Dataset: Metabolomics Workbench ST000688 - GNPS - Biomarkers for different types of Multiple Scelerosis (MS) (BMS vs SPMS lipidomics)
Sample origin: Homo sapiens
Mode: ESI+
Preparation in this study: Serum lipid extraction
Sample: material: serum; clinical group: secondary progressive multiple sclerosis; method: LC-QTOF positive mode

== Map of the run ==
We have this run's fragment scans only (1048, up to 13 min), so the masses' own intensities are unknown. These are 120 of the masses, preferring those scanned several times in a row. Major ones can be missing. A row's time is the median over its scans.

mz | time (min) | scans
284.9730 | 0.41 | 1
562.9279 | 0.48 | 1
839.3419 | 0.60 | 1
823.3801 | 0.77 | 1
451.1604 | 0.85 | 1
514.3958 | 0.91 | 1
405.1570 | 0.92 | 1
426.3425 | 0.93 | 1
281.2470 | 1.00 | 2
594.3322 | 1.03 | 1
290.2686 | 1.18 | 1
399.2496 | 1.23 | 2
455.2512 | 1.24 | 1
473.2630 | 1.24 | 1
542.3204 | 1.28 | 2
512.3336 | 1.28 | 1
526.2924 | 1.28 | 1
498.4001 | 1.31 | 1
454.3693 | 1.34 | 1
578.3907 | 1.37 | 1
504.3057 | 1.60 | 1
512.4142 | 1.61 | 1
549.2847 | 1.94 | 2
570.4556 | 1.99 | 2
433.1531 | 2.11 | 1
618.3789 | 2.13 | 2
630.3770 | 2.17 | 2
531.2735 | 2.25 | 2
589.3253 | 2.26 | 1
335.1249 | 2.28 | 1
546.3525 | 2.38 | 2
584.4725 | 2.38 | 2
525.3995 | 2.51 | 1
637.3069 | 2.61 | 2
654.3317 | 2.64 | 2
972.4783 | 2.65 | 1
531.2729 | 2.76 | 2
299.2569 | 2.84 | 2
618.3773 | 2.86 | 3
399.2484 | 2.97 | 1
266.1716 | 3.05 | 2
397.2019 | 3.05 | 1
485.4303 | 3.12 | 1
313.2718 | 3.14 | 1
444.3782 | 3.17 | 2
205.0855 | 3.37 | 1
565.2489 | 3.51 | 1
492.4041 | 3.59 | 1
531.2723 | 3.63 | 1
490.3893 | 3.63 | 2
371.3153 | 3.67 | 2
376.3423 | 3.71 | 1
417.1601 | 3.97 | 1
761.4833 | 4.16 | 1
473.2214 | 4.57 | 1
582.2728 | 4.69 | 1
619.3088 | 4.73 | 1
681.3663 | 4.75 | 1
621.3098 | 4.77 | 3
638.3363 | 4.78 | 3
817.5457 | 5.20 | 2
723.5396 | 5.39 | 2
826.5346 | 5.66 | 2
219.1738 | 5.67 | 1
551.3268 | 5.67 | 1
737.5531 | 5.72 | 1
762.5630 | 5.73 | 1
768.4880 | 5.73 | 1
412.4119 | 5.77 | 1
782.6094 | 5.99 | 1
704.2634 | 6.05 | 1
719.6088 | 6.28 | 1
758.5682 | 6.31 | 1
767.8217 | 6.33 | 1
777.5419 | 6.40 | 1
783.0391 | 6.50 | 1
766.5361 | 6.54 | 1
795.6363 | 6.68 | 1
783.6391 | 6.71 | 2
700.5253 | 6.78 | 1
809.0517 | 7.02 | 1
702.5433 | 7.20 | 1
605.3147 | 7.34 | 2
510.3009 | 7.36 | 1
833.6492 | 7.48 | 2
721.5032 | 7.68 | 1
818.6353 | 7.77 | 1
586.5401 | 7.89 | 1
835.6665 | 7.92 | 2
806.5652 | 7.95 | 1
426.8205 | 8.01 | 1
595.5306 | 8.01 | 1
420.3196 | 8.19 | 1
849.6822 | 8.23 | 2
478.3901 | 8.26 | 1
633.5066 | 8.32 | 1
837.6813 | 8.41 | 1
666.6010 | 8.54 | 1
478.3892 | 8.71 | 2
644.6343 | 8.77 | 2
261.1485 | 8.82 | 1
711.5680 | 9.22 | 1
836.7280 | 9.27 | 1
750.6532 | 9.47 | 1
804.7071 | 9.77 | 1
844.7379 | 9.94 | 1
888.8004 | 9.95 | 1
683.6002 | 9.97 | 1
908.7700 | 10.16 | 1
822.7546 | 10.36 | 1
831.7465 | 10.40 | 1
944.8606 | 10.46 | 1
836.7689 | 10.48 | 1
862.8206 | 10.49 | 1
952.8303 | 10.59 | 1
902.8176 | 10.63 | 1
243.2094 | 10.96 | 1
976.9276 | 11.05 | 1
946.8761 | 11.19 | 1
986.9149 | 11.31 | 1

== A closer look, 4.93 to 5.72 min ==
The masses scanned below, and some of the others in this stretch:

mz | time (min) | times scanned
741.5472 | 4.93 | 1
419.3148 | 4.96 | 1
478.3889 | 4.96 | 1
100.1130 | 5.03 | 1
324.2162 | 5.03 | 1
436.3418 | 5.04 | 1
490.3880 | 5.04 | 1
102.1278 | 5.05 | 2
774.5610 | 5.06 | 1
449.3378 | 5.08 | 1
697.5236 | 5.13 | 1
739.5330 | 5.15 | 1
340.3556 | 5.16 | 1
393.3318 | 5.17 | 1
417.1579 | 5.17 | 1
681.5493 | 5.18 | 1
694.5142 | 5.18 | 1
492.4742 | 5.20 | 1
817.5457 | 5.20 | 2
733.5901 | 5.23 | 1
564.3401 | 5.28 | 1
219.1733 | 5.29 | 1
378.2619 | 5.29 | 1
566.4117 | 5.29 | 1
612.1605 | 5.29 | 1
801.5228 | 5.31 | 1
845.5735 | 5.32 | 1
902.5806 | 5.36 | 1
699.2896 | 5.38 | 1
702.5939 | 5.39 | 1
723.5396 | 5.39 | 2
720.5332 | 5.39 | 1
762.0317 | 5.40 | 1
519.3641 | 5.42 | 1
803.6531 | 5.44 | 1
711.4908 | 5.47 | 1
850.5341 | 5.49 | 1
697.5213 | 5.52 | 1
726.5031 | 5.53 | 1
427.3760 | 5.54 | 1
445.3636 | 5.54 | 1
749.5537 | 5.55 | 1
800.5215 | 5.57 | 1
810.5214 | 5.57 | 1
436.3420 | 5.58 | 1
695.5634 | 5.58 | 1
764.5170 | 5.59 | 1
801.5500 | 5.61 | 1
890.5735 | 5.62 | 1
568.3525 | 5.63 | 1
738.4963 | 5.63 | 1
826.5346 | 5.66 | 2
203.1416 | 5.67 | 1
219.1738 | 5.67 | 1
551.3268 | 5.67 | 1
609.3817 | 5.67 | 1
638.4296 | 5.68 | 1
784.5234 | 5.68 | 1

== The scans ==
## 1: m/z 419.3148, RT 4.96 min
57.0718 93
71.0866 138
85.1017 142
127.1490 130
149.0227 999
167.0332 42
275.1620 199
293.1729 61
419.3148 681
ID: Likely Diisononyl phthalate, CC(C)CCCCCCOC(=O)c1ccccc1C(=O)OCCCCCCC(C)C or a close isomer (C26H42O4, [M+H]+). Likely class: Benzene and substituted derivatives.
Annotated peaks:
m/z 71.0866 C5H11+
m/z 85.1017 C6H13+
m/z 127.1490 C9H19+
m/z 149.0227 C8H5O3+
m/z 167.0332 C8H7O4+
m/z 293.1729 C17H25O4+
m/z 419.3148 C26H43O4+ (precursor)

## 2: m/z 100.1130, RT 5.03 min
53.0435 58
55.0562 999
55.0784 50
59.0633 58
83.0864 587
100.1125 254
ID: Mass differences fit NH3 to 83.0864, C2H7N to 55.0562. By mass alone: 83.0864 C6H11+. Formula: undetermined. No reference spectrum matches.

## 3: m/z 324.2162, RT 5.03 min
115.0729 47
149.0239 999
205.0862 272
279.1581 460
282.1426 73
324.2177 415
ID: Tentatively 2-O-(3-methylbutyl) 1-O-pentyl benzene-1,2-dicarboxylate, CCCCCOC(=O)c1ccccc1C(=O)OCCC(C)C or a related isomer (C18H26O4, [M+NH4]+). Likely class: Benzene and substituted derivatives.
Annotated peaks:
m/z 149.0239 C8H5O3+
m/z 279.1581 C16H23O4+ (C2H7N lost)
m/z 324.2177 C18H30NO4+ (precursor)

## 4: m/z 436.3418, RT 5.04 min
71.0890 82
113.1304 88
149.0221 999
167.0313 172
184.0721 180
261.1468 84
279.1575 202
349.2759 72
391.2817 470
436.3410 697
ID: Appears at about the same time as scan 1, and together they fit one molecule, C26H42O4, as [M+H]+ there and [M+NH4]+ here. That would make the ion C26H46NO4+.

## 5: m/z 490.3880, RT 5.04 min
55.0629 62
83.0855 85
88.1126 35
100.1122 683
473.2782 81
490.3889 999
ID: Likely formula C30H51NO4 ([M+H]+, ion C30H52NO4+).
Annotated peaks:
m/z 83.0855 C6H11+
m/z 88.1126 C5H14N+
m/z 100.1122 C6H14N+
m/z 490.3889 C30H52NO4+ (precursor)

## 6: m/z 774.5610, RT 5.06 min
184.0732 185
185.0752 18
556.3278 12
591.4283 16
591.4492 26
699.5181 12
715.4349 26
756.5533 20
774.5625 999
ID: Likely formula C42H80NO9P ([M+H]+, ion C42H81NO9P+). Likely class: Glycerophospholipids.
Annotated peaks:
m/z 184.0732 C5H15NO4P+
m/z 756.5533 C42H79NO8P+ (H2O lost)
m/z 774.5625 C42H81NO9P+ (precursor)

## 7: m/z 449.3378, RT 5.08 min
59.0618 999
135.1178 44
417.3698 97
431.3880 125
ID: Tentative composition C26H45N2O4+. A better scan would help confirm this.

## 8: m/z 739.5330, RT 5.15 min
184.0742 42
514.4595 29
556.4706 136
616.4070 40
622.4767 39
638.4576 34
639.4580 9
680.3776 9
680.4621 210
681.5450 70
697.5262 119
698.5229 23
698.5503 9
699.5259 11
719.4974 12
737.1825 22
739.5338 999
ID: Probably SM 34:2;O3, C39H77N2O7P, as [M+Na]+.
Annotated peaks:
m/z 638.4576 C36H65NO6P+
m/z 680.4621 C36H68NNaO7P+ (C3H9N lost)
m/z 697.5262 C37H75N2NaO6P+ (C2H2O lost)
m/z 739.5338 C39H77N2NaO7P+ (precursor)

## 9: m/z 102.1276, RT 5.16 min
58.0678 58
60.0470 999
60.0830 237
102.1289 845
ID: Tentative composition C6H16N+. Some main peaks are unassigned, so the spectrum may be mixed.

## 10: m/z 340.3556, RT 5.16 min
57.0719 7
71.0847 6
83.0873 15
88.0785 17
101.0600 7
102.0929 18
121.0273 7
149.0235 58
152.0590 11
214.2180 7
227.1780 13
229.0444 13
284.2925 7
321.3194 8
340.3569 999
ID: Tentative composition C22H46NO+. The call may need more than this one scan.

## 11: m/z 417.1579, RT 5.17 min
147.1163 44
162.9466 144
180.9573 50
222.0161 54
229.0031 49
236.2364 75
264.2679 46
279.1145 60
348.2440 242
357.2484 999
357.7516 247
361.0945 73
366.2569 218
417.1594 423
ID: Tentative composition C19H31O6P2+. Some main peaks are unassigned, so the spectrum may be mixed.

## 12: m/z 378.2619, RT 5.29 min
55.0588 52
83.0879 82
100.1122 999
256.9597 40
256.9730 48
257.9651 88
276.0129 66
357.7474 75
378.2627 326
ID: Likely formula C22H35NO4 ([M+H]+, ion C22H36NO4+). Likely class: Benzene and substituted derivatives. A better scan would help confirm this.
Chance of each structure for C22H35NO4 [M+H]+:
CCCCCCCCOC(=O)c1ccccc1C(=O)OCCN(CC)CC, p=0.14
none of these, p=0.86
Annotated peaks:
m/z 100.1122 C6H14N+
m/z 378.2627 C22H36NO4+ (precursor)

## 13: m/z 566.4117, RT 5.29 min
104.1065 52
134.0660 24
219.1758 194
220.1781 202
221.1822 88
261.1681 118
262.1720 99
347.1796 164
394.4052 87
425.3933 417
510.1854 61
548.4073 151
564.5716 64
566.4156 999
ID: Mass differences fit C2H8NO4P to 425.3933. By mass alone: 104.1065 C5H14NO+. Formula: undetermined. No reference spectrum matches.

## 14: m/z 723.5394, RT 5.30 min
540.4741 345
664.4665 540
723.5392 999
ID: A weak lead: SM 34:2;O2, C39H77N2O6P, [M+Na]+.
Annotated peaks:
m/z 664.4665 C36H68NNaO6P+ (C3H9N lost)
m/z 723.5392 C39H77N2NaO6P+ (precursor)

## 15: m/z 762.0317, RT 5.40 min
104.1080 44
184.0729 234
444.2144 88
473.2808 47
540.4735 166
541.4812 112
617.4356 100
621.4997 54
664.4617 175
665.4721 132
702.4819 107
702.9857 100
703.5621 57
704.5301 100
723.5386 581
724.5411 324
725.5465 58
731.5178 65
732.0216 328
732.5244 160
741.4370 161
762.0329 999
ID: Mass differences fit CH2O to 732.0216. By mass alone: 104.1080 C5H14NO+. Formula: undetermined. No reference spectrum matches.

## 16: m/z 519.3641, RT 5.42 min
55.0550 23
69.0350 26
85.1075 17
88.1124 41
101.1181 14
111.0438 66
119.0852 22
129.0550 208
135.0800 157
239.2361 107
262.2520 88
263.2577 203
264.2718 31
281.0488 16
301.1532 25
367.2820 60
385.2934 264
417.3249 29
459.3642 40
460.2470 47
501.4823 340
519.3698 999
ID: By mass alone: 129.0550 C6H9O3+, 119.0852 C9H11+, 88.1124 C5H14N+, 55.0550 C4H7+. Formula: undetermined. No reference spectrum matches.

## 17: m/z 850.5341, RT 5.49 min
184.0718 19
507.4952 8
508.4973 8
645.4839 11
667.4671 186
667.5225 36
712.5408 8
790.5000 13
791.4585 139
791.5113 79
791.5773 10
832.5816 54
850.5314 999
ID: Likely formula C48H78NO8P ([M+Na]+, ion C48H78NNaO8P+). A better scan would help confirm this.
Annotated peaks:
m/z 507.4952 C37H63+
m/z 791.4585 C45H69NaO8P+ (C3H9N lost)
m/z 850.5314 C48H78NNaO8P+ (precursor)

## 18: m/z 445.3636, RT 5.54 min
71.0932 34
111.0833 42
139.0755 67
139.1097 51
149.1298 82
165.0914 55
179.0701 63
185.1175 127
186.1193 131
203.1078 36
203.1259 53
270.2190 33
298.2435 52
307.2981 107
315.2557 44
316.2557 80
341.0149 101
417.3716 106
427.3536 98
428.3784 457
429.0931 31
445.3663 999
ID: Tentative composition C29H49O3+. A better scan would help confirm this.

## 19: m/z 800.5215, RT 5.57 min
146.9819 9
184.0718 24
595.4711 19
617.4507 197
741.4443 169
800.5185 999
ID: A weak lead: PC 36:6, C44H76NO8P, [M+Na]+.
Annotated peaks:
m/z 146.9819 C2H5NaO4P+
m/z 741.4443 C41H67NaO8P+ (C3H9N lost)
m/z 800.5185 C44H76NNaO8P+ (precursor)

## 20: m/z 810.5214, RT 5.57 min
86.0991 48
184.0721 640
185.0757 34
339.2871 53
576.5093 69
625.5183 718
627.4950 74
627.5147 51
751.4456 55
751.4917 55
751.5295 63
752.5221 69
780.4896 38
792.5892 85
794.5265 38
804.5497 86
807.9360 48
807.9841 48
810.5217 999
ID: Likely formula C44H76NO10P ([M+H]+, ion C44H77NO10P+). A better scan would help confirm this.
Annotated peaks:
m/z 184.0721 C5H15NO4P+
m/z 339.2871 C21H39O3+
m/z 576.5093 C33H71NO4P+
m/z 751.4917 C42H72O9P+ (C2H5NO lost)
m/z 751.5295 C43H76O8P+ (CHNO2 lost)
m/z 752.5221 C42H75NO8P+ (C2H2O2 lost)
m/z 810.5217 C44H77NO10P+ (precursor)

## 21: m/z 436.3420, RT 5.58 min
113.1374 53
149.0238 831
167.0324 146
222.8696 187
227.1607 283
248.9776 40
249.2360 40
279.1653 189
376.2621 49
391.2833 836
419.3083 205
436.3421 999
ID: Tentative composition C26H46NO4+. The call may need more than this one scan.
Annotated peaks:
m/z 149.0238 C8H5O3+
m/z 391.2833 C24H39O4+ (C2H7N lost)
m/z 436.3421 C26H46NO4+ (precursor)

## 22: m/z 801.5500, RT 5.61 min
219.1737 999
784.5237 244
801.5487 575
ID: Tentatively Irganox 3114, CC(C)(C)c1cc(Cn2c(=O)n(Cc3cc(C(C)(C)C)c(O)c(C(C)(C)C)c3)c(=O)n(Cc3cc(C(C)(C)C)c(O)c(C(C)(C)C)c3)c2=O)cc(C(C)(C)C)c1O (C48H69N3O6, [M+NH4]+). Likely class: Benzene and substituted derivatives.
Chance of each structure for C48H69N3O6 [M+NH4]+:
Irganox 3114, CC(C)(C)c1cc(Cn2c(=O)n(Cc3cc(C(C)(C)C)c(O)c(C(C)(C)C)c3)c(=O)n(Cc3cc(C(C)(C)C)c(O)c(C(C)(C)C)c3)c2=O)cc(C(C)(C)C)c1O, p=0.66
none of these, p=0.34
Annotated peaks:
m/z 219.1737 C15H23O+
m/z 784.5237 C48H70N3O6+ (NH3 lost)
m/z 801.5487 C48H73N4O6+ (precursor)

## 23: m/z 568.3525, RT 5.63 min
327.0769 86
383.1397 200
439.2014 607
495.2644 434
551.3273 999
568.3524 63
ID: Likely formula C34H47O4P ([M+NH4]+, ion C34H51NO4P+).
Chance of each structure for C34H47O4P [M+NH4]+:
bis(2,4-ditert-butylphenyl) phenyl phosphate, CC(C)(C)c1ccc(OP(=O)(Oc2ccccc2)Oc2ccc(C(C)(C)C)cc2C(C)(C)C)c(C(C)(C)C)c1, p=0.22
CC(C)(C)c1ccc(OP(=O)(Oc2ccc(C(C)(C)C)cc2)Oc2ccc(C(C)(C)C)cc2C(C)(C)C)cc1 (in silico), p=0.12
none of these, p=0.66
Annotated peaks:
m/z 327.0769 C18H16O4P+
m/z 383.1397 C22H24O4P+
m/z 439.2014 C26H32O4P+
m/z 495.2644 C30H40O4P+ (C4H11N lost)
m/z 551.3273 C34H48O4P+ (NH3 lost)
m/z 568.3524 C34H51NO4P+ (precursor)

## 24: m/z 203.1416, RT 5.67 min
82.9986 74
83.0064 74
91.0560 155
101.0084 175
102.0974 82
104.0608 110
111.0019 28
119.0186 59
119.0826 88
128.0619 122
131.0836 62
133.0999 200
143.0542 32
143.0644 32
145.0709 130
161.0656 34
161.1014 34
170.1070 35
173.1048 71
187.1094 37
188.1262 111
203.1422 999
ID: Ion formula C14H19O+; adduct and structure open. May be an in-source fragment.

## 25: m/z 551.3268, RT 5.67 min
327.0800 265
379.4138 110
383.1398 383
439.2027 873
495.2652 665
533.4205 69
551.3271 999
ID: Elutes with scan 23, and the two masses fit one molecule, C34H47O4P, as [M+NH4]+ there and [M+H]+ here. Tentatively bis(2,4-ditert-butylphenyl) phenyl phosphate, CC(C)(C)c1ccc(OP(=O)(Oc2ccccc2)Oc2ccc(C(C)(C)C)cc2C(C)(C)C)c(C(C)(C)C)c1 (C34H47O4P, [M+H]+).
Chance of each structure for C34H47O4P [M+H]+:
bis(2,4-ditert-butylphenyl) phenyl phosphate, CC(C)(C)c1ccc(OP(=O)(Oc2ccccc2)Oc2ccc(C(C)(C)C)cc2C(C)(C)C)c(C(C)(C)C)c1, p=0.54
none of these, p=0.46
Annotated peaks:
m/z 327.0800 C18H16O4P+
m/z 383.1398 C22H24O4P+
m/z 439.2027 C26H32O4P+
m/z 495.2652 C30H40O4P+ (C4H8 lost)
m/z 551.3271 C34H48O4P+ (precursor)

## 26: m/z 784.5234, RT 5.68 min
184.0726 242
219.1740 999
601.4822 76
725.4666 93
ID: Appears at about the same time as scan 22, and the two masses fit one molecule, C48H69N3O6, as [M+NH4]+ there and [M+H]+ here. Tentatively Irganox 3114, CC(C)(C)c1cc(Cn2c(=O)n(Cc3cc(C(C)(C)C)c(O)c(C(C)(C)C)c3)c(=O)n(Cc3cc(C(C)(C)C)c(O)c(C(C)(C)C)c3)c2=O)cc(C(C)(C)C)c1O (C48H69N3O6, [M+H]+). Likely class: Benzene and substituted derivatives.
Chance of each structure for C48H69N3O6 [M+H]+:
Irganox 3114, CC(C)(C)c1cc(Cn2c(=O)n(Cc3cc(C(C)(C)C)c(O)c(C(C)(C)C)c3)c(=O)n(Cc3cc(C(C)(C)C)c(O)c(C(C)(C)C)c3)c2=O)cc(C(C)(C)C)c1O, p=0.59
CC(C)(C)c1cc(Cn2c(=O)n(Cc3cc(C(C)(C)C)c(O)c(C(C)(C)C)c3)c(=O)n(Cc3ccc(C(C)(C)C)c(O)c3C(C)(C)C)c2=O)cc(C(C)(C)C)c1O, p=0.03
none of these, p=0.38
Annotated peaks:
m/z 219.1740 C15H23O+
m/z 601.4822 C38H65O5+

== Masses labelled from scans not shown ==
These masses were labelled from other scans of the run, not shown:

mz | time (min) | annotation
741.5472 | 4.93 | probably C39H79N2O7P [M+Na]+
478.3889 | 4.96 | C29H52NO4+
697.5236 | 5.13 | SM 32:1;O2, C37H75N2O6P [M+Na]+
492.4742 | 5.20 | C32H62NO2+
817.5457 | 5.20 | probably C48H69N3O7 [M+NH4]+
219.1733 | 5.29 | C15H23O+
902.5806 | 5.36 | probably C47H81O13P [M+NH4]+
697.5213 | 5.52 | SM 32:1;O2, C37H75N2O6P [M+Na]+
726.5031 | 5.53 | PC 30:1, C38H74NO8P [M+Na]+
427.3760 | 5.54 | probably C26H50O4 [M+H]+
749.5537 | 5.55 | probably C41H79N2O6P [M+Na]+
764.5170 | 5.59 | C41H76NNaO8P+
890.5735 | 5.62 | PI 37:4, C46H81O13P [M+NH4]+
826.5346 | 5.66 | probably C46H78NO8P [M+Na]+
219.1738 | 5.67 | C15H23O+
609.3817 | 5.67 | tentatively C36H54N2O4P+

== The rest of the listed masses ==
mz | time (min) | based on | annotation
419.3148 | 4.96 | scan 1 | likely Diisononyl phthalate or an isomer, C26H42O4 [M+H]+, usually a lab contaminant
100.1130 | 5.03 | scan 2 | unknown
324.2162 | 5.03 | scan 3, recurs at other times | tentatively 2-O-(3-methylbutyl) 1-O-pentyl benzene-1,2-dicarboxylate or an isomer, C18H26O4 [M+NH4]+, usually a lab contaminant (perhaps background, or a peak's tail)
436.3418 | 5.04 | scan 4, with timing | probably [M+NH4]+ of the molecule that gives 419.3148 (likely Diisononyl phthalate or an isomer), usually a lab contaminant
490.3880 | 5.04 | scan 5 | probably C30H51NO4 [M+H]+
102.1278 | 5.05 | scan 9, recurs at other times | tentatively C6H16N+ (the spectrum may be mixed) (perhaps background, or a peak's tail)
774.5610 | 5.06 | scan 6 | probably C42H80NO9P [M+H]+
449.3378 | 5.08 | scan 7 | tentatively C26H45N2O4+
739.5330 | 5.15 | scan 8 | likely SM 34:2;O3, C39H77N2O7P [M+Na]+
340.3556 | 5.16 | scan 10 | tentatively C22H46NO+
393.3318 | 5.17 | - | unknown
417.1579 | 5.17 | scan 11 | tentatively C19H31O6P2+ (the spectrum may be mixed)
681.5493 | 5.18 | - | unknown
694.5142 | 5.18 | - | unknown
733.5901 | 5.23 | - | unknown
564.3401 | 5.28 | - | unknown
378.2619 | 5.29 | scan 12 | probably C22H35NO4 [M+H]+
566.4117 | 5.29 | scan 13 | unknown
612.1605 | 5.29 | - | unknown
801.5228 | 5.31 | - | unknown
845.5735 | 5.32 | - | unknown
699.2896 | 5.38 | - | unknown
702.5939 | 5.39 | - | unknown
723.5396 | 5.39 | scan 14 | tentatively SM 34:2;O2, C39H77N2O6P [M+Na]+
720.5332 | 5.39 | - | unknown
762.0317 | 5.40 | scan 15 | unknown
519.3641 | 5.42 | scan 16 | unknown
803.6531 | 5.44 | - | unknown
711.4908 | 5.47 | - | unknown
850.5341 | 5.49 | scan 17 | probably C48H78NO8P [M+Na]+
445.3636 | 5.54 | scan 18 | tentatively C29H49O3+
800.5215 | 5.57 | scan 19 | tentatively PC 36:6, C44H76NO8P [M+Na]+
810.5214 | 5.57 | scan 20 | probably C44H76NO10P [M+H]+
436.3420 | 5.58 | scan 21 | tentatively C26H46NO4+
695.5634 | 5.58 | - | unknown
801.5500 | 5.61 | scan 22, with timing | probably [M+NH4]+ of the molecule that gives 784.5234 (tentatively Irganox 3114), usually a lab contaminant
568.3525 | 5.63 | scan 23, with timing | probably [M+NH4]+ of the molecule that gives 551.3268 (tentatively bis(2,4-ditert-butylphenyl) phenyl phosphate), usually a lab contaminant
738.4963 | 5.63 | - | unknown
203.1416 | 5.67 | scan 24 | probably C14H19O+
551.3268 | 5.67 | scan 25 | tentatively bis(2,4-ditert-butylphenyl) phenyl phosphate, C34H47O4P [M+H]+, usually a lab contaminant
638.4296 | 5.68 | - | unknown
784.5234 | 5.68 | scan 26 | tentatively Irganox 3114, C48H69N3O6 [M+H]+, usually a lab contaminant

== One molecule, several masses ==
- At 4.96 min, 2 masses probably come from one molecule, likely Diisononyl phthalate or an isomer (C26H42O4), usually a lab contaminant: 419.3148 [M+H]+ and 436.3418 [M+NH4]+.
- At 5.67 min, 2 masses probably come from one molecule, tentatively bis(2,4-ditert-butylphenyl) phenyl phosphate (C34H47O4P), usually a lab contaminant: 551.3268 [M+H]+ and 568.3525 [M+NH4]+.
- At 5.68 min, 2 masses probably come from one molecule, tentatively Irganox 3114 (C48H69N3O6), usually a lab contaminant: 784.5234 [M+H]+ and 801.5500 [M+NH4]+.